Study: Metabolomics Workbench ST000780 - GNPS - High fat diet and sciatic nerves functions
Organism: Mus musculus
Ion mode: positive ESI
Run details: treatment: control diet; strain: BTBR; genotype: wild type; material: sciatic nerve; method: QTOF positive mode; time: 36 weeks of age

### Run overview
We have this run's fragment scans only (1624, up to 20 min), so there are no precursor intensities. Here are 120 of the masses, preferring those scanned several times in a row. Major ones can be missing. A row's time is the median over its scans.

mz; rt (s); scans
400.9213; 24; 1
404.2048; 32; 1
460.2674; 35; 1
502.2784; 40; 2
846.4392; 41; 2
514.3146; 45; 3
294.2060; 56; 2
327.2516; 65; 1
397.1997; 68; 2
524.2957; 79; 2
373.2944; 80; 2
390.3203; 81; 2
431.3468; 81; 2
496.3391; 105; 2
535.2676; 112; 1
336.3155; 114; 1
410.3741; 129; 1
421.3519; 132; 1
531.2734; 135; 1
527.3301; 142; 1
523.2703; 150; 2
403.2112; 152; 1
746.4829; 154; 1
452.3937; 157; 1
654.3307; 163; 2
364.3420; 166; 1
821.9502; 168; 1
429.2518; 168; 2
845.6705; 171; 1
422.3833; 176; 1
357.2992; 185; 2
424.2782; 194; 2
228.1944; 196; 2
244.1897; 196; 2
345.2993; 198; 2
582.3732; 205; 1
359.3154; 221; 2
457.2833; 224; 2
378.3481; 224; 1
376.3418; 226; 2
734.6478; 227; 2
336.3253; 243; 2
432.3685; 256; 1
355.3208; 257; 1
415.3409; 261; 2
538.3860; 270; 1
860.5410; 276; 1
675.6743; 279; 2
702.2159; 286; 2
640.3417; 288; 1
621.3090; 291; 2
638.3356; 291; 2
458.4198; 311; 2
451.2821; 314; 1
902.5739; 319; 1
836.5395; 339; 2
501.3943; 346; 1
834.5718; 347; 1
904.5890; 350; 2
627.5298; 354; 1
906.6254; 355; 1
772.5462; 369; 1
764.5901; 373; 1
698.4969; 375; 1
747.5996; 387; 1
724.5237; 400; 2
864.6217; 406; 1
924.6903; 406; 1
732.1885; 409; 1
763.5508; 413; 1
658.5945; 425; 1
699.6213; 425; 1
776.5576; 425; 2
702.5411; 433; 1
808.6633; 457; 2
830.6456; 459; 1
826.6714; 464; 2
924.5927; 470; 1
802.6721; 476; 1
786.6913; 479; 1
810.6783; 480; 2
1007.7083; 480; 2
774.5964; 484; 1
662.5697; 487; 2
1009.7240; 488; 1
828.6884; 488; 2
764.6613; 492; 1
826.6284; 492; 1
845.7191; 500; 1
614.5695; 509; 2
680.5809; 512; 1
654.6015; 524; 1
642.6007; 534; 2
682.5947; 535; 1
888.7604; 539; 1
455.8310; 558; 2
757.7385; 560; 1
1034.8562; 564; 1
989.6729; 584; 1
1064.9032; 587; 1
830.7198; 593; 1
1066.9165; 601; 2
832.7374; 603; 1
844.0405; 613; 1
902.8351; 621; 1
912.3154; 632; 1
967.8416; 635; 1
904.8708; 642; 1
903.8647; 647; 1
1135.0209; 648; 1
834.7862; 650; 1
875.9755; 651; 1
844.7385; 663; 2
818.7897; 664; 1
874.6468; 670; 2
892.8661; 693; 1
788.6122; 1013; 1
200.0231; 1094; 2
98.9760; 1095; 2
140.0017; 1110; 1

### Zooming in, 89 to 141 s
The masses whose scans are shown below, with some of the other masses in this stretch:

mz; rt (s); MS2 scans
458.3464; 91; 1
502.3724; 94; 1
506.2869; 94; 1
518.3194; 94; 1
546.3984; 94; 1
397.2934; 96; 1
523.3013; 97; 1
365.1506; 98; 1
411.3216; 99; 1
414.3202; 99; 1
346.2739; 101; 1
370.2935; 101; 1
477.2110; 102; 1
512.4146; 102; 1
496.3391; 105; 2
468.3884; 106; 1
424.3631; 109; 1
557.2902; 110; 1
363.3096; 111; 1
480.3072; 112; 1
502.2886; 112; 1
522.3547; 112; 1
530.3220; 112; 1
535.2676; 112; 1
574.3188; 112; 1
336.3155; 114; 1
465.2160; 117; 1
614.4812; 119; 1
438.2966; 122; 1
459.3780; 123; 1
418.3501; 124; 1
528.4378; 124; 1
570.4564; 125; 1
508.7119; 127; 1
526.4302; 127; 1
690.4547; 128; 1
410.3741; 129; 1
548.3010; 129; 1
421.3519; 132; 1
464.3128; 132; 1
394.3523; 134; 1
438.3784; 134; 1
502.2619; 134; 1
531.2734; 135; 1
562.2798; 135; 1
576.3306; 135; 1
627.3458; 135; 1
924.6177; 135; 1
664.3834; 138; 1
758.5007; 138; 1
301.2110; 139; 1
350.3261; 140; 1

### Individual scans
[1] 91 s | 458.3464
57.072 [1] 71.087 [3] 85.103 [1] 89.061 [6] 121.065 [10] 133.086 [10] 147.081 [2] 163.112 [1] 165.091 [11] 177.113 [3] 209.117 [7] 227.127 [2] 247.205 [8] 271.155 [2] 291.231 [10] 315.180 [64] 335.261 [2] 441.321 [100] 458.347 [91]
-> Ion C25H48NO6+, likely [M+NH4]+ of C25H44O6; structure open. Likely class: Benzene and substituted derivatives.
Assigned peaks:
- 121.065 = C8H9O+
- 165.091 = C10H13O2+
- 209.117 = C12H17O3+
- 247.205 = C17H27O+
- 315.180 = C16H27O6+
- 441.321 = C25H45O6+
- 458.347 = precursor
Candidates for C25H44O6 [M+NH4]+, with the chance of each:
- 0.50 CCCCCCC(C)(C)c1ccc(OCCOCCOCCOCCOCCO)cc1
- 0.06 CCCCCCCCCc1ccc(OCCOCCOCCOCCOCCO)cc1
- 0.04 CCC(C)CCC(CC)c1ccc(OCCOCCOCCOCCOCCO)cc1
- 0.04 CCCCCC(C)(CC)c1ccc(OCCOCCOCCOCCOCCO)cc1
- 0.36 other

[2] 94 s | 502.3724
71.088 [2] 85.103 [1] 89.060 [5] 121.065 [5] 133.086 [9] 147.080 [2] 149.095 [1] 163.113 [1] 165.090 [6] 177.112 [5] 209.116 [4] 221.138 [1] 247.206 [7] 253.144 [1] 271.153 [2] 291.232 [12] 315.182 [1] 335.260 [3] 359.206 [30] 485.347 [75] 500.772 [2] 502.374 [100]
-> Ion C27H52NO7+, likely [M+NH4]+ of C27H48O7; structure open. Likely class: Benzene and substituted derivatives.
Assigned peaks:
- 121.065 = C8H9O+
- 165.090 = C10H13O2+
- 247.206 = C17H27O+
- 359.206 = C18H31O7+
- 485.347 = C27H49O7+
- 502.374 = precursor
Candidates for C27H48O7 [M+NH4]+, with the chance of each:
- 0.13 CCCCCCC(C)(C)c1ccc(OCCOCCOCCOCCOCCOCCO)cc1
- 0.12 CCCCCCCCCc1ccc(OCCOCCOCCOCCOCCOCCO)cc1
- 0.75 other

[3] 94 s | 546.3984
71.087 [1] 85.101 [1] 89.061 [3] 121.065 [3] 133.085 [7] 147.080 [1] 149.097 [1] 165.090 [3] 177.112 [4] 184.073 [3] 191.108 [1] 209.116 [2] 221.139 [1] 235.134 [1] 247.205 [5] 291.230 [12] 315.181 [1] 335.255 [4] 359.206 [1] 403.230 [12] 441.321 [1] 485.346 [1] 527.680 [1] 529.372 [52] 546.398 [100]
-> Ion C29H56NO8+, likely [M+NH4]+ of C29H52O8; structure open. Likely class: Benzene and substituted derivatives.
Assigned peaks:
- 121.065 = C8H9O+
- 247.205 = C17H27O+
- 291.230 = C19H31O2+
- 403.230 = C20H35O8+
- 529.372 = C29H53O8+
- 546.398 = precursor
Candidates for C29H52O8 [M+NH4]+, with the chance of each:
- 0.31 CCCCCCC(C)(C)c1ccc(OCCOCCOCCOCCOCCOCCOCCO)cc1
- 0.15 CCCCCCCCCc1ccc(OCCOCCOCCOCCOCCOCCOCCO)cc1
- 0.05 CCC(C)CCC(CC)c1ccc(OCCOCCOCCOCCOCCOCCOCCO)cc1
- 0.04 CC(C)CCCCCCc1ccc(OCCOCCOCCOCCOCCOCCOCCO)cc1
- 0.45 other

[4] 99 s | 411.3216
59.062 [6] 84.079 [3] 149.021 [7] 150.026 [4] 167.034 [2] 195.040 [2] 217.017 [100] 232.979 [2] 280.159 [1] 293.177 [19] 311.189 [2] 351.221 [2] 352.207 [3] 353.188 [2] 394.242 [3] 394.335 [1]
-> Best ion formula, uncertain: C23H43N2O4+. Another ion of the same compound would help confirm this.

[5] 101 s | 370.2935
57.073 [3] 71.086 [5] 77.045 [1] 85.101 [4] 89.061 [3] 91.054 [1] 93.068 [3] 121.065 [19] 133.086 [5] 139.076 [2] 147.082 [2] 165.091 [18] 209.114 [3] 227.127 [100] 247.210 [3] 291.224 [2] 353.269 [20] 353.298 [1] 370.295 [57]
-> Ion C21H40NO4+, likely [M+NH4]+ of C21H36O4; structure open.
Assigned peaks:
- 71.086 = C5H11+
- 121.065 = C8H9O+
- 165.091 = C10H13O2+
- 227.127 = C12H19O4+
- 353.269 = C21H37O4+
- 370.295 = precursor
Candidates for C21H36O4 [M+NH4]+, with the chance of each:
- 0.43 CCCCCCC(C)(C)c1ccc(OCCOCCOCCO)cc1
- 0.03 2-[2-[2-(4-nonylphenoxy)ethoxy]ethoxy]ethanol, CCCCCCCCCc1ccc(OCCOCCOCCO)cc1
- 0.54 other

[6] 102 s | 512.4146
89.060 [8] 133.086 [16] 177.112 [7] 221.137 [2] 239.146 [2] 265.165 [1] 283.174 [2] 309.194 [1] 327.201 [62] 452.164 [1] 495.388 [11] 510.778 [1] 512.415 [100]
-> Ion C26H58NO8+, likely [M+NH4]+ of C26H54O8; structure open.
Assigned peaks:
- 89.060 = C4H9O2+
- 133.086 = C6H13O3+
- 177.112 = C8H17O4+
- 327.201 = C14H31O8+
- 495.388 = C26H55O8+
- 512.415 = precursor
Candidates for C26H54O8 [M+NH4]+, with the chance of each:
- 0.18 Dodecylheptaglycol, CCCCCCCCCCCCOCCOCCOCCOCCOCCOCCOCCO
- 0.07 CCCCCCCCCCC(C)OCCOCCOCCOCCOCCOCCOCCO (in silico)
- 0.06 CCCCCCCC(CCCC)OCCOCCOCCOCCOCCOCCOCCO
- 0.69 other

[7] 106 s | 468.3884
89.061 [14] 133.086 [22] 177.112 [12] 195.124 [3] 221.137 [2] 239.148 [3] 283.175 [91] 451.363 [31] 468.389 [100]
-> Ion C24H54NO7+, likely [M+NH4]+ of C24H50O7; structure open. Likely class: Organooxygen compounds.
Assigned peaks:
- 283.175 = C12H27O7+
- 451.363 = C24H51O7+
- 468.389 = precursor
Candidates for C24H50O7 [M+NH4]+, with the chance of each:
- 0.45 Hexaethylene glycol monododecyl ether, CCCCCCCCCCCCOCCOCCOCCOCCOCCOCCO
- 0.04 CCCCCCCCCCC(C)OCCOCCOCCOCCOCCOCCO (in silico)
- 0.03 CCCCCCCC(CCCC)OCCOCCOCCOCCOCCOCCO
- 0.48 other

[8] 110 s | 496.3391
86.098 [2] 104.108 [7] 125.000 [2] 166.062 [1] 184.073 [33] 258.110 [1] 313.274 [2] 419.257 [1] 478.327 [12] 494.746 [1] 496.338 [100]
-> LPC 16:0, C24H50NO7P, [M+H]+; lysophosphatidylcholine by its class-specific fragments.
Assigned peaks:
- 86.098 = C5H12N+
- 104.108 = C5H14NO+
- 125.000 = C2H6O4P+
- 184.073 = C5H15NO4P+
- 313.274 = C19H37O3+
- 478.327 = C24H49NO6P+
- 496.338 = precursor

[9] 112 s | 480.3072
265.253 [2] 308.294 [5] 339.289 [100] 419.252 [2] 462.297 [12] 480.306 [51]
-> lysophosphatidylethanolamine; LPE 18:1; C23H46NO7P; [M+H]+.
Assigned peaks:
- 308.294 = C20H38NO+
- 339.289 = C21H39O3+
- 462.297 = C23H45NO6P+
- 480.306 = precursor

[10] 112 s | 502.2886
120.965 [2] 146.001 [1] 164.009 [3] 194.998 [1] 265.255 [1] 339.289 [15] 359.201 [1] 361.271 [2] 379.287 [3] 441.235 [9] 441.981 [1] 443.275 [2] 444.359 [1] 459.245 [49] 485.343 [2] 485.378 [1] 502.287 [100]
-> Elutes with scan 9, and together they fit one molecule, C23H46NO7P, as [M+H]+ there and [M+Na]+ here. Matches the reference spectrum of LPE 18:1: C23H46NO7P, ion [M+Na]+.
Assigned peaks:
- 146.001 = C4H5NO3P+
- 164.009 = C2H8NNaO4P+
- 361.271 = C21H38NaO3+
- 441.235 = C21H39NaO6P+
- 502.287 = precursor

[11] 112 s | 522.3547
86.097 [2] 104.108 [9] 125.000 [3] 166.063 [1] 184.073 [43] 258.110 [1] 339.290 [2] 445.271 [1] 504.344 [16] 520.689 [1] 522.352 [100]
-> [M+H]+ of LPC 18:1, C26H52NO7P (rule-based lipid annotation).
Assigned peaks:
- 86.097 = C5H12N+
- 104.108 = C5H14NO+
- 125.000 = C2H6O4P+
- 184.073 = C5H15NO4P+
- 339.290 = C21H39O3+
- 504.344 = C26H51NO6P+
- 522.352 = precursor

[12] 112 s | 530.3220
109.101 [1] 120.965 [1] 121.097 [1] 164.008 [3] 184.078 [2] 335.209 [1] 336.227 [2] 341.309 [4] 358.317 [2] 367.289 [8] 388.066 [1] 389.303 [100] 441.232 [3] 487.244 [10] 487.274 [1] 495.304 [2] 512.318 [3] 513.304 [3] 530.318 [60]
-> Lipid: LPE 22:4 (C27H48NO7P, [M+H]+). The chain is known only by its carbons and double bonds.
Assigned peaks:
- 389.303 = C25H41O3+

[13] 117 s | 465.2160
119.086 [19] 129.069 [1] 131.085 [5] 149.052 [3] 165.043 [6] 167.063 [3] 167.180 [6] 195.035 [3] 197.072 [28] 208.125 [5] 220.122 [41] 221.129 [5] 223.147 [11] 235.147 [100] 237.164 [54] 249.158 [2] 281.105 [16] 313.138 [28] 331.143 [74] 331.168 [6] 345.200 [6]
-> Small ions: 167.180 C12H23+, 119.086 C9H11+.

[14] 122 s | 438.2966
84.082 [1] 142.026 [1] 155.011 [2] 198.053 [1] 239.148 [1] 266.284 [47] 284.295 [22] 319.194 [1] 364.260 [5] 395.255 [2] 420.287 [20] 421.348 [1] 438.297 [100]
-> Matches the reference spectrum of LPE O-16:1: C21H44NO6P, ion [M+H]+. Belongs to ether lysophosphatidylethanolamine.
Assigned peaks:
- 142.026 = C2H9NO4P+
- 155.011 = C3H8O5P+
- 198.053 = C5H13NO5P+
- 266.284 = C18H36N+
- 284.295 = C18H38NO+
- 364.260 = C18H39NO4P+
- 420.287 = C21H43NO5P+
- 438.297 = precursor

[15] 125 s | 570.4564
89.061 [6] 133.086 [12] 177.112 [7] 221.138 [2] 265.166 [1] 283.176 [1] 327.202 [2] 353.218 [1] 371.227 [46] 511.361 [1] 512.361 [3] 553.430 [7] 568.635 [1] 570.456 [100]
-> Ion C29H64NO9+, likely [M+NH4]+ of C29H60O9; structure open. Likely class: Organooxygen compounds.
Assigned peaks:
- 89.061 = C4H9O2+
- 133.086 = C6H13O3+
- 177.112 = C8H17O4+
- 327.202 = C14H31O8+
- 371.227 = C16H35O9+
- 553.430 = C29H61O9+
- 570.456 = precursor
Candidates for C29H60O9 [M+NH4]+, with the chance of each:
- 0.23 CCCCCCCCCCCC(C)OCCOCCOCCOCCOCCOCCOCCOCCO
- 0.06 CCCCCCCCCCCCCOCCOCCOCCOCCOCCOCCOCCOCCO
- 0.03 CCCCCCC(CCCCCC)OCCOCCOCCOCCOCCOCCOCCOCCO (in silico)
- 0.68 other

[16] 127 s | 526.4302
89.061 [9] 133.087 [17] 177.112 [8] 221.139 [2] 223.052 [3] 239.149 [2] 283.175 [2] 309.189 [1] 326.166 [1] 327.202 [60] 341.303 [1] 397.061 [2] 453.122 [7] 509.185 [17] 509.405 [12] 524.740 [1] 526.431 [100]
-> Ion C27H60NO8+, likely [M+NH4]+ of C27H56O8; structure open. Likely class: Organooxygen compounds.
Assigned peaks:
- 327.202 = C14H31O8+
- 509.405 = C27H57O8+
- 526.431 = precursor

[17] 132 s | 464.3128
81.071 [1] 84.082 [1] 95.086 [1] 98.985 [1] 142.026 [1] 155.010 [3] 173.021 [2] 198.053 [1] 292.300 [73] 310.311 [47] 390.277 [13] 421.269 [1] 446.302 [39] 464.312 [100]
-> [M+H]+ of LPE O-18:2, C23H46NO6P.
Assigned peaks:
- 155.010 = C3H8O5P+
- 292.300 = C20H38N+
- 310.311 = C20H40NO+
- 390.277 = C20H41NO4P+
- 446.302 = C23H45NO5P+
- 464.312 = precursor

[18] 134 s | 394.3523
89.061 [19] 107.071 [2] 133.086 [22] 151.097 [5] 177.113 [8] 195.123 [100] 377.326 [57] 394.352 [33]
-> Ion C21H48NO5+, likely [M+NH4]+ of C21H44O5; structure open. Likely class: Organooxygen compounds.
Assigned peaks:
- 151.097 = C6H15O4+
- 195.123 = C8H19O5+
- 377.326 = C21H45O5+
- 394.352 = precursor
Candidates for C21H44O5 [M+NH4]+, with the chance of each:
- 0.26 2-[2-[2-(2-tridecoxyethoxy)ethoxy]ethoxy]ethanol, CCCCCCCCCCCCCOCCOCCOCCOCCO
- 0.03 2-[2-[2-[2-(11-methyldodecoxy)ethoxy]ethoxy]ethoxy]ethanol, CC(C)CCCCCCCCCCOCCOCCOCCOCCO
- 0.71 other

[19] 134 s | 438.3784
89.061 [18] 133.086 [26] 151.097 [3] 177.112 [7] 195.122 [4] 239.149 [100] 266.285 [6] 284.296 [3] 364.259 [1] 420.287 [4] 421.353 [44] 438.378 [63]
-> Ion C23H52NO6+, likely [M+NH4]+ of C23H48O6; structure open. Likely class: Organooxygen compounds.
Assigned peaks:
- 195.122 = C8H19O5+
- 239.149 = C10H23O6+
- 421.353 = C23H49O6+
- 438.378 = precursor
Candidates for C23H48O6 [M+NH4]+, with the chance of each:
- 0.20 2-[2-[2-[2-(2-tridecoxyethoxy)ethoxy]ethoxy]ethoxy]ethanol, CCCCCCCCCCCCCOCCOCCOCCOCCOCCO
- 0.08 CCCCCCCCCCCC(C)OCCOCCOCCOCCOCCO (in silico)
- 0.03 CC(C)CC(C)CCCC(C)CCOCCOCCOCCOCCOCCO
- 0.69 other

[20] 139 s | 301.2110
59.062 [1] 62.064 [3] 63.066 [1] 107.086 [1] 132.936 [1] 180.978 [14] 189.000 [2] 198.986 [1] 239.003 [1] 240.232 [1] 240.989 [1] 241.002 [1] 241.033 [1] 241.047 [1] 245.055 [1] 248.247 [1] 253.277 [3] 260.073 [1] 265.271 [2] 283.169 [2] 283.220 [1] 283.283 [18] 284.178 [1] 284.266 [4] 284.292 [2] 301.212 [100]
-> Best ion formula, uncertain: C15H29N2O4+. The call may need more than this one scan.

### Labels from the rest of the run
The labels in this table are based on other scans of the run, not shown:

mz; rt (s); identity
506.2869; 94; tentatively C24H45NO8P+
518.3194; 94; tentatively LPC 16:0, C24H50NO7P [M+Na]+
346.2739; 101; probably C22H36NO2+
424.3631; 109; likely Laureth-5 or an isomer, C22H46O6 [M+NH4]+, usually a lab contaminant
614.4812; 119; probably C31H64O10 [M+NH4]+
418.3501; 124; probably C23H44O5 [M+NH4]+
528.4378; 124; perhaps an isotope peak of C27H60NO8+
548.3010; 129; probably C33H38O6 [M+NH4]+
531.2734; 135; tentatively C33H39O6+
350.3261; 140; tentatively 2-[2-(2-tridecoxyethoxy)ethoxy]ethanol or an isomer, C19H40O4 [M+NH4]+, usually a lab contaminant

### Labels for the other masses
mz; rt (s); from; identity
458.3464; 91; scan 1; probably C25H44O6 [M+NH4]+, in a PEG-type series, so probably a contaminant
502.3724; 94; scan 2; probably C27H48O7 [M+NH4]+, in a PEG-type series, so probably a contaminant
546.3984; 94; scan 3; probably C29H52O8 [M+NH4]+, in a PEG-type series, so probably a contaminant
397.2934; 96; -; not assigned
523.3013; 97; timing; probably [M+K]+ of the molecule that gives 502.3724 (C27H48O7), in a PEG-type series, so probably a contaminant
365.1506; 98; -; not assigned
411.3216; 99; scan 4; tentatively C23H43N2O4+
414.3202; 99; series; likely an ethoxylated polymer, one of a series with steps of C2H4O
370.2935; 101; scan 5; probably C21H36O4 [M+NH4]+, in a PEG-type series, so probably a contaminant
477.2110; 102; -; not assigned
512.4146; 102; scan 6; probably C26H54O8 [M+NH4]+, in a PEG-type series, so probably a contaminant
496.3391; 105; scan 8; LPC 16:0, C24H50NO7P [M+H]+
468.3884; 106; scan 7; probably C24H50O7 [M+NH4]+, in a PEG-type series, so probably a contaminant
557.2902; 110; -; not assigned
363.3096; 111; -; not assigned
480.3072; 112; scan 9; LPE 18:1, C23H46NO7P [M+H]+
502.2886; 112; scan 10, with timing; probably [M+Na]+ of the molecule that gives 480.3072 (LPE 18:1)
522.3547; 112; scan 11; LPC 18:1, C26H52NO7P [M+H]+
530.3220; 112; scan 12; LPE 22:4, C27H48NO7P [M+H]+
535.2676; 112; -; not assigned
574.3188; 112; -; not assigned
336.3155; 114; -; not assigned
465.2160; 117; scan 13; not assigned
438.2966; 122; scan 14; putatively LPE O-16:1, C21H44NO6P [M+H]+
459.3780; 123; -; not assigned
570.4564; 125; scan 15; probably C29H60O9 [M+NH4]+
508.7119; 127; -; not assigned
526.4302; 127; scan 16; probably C27H56O8 [M+NH4]+
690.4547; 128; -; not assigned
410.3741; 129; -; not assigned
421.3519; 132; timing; probably [M+H]+ of the molecule that gives 438.3784 (C23H48O6)
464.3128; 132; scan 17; LPE O-18:2, C23H46NO6P [M+H]+
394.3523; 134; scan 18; probably C21H44O5 [M+NH4]+
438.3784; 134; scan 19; probably C23H48O6 [M+NH4]+
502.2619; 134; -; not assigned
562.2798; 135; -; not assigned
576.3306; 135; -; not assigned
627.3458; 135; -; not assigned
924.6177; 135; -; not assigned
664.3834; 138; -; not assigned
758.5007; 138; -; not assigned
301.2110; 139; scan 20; tentatively C15H29N2O4+

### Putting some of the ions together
- At 94 s, 2 masses probably come from one molecule, C27H48O7, in a PEG-type series, so probably a contaminant: 502.3724 [M+NH4]+ and 523.3013 [M+K]+.
- At 112 s, 2 masses probably come from one molecule, LPE 18:1 (C23H46NO7P): 480.3072 [M+H]+ and 502.2886 [M+Na]+.
- At 134 s, 2 masses probably come from one molecule, C23H48O6: 438.3784 [M+NH4]+ and 421.3519 [M+H]+.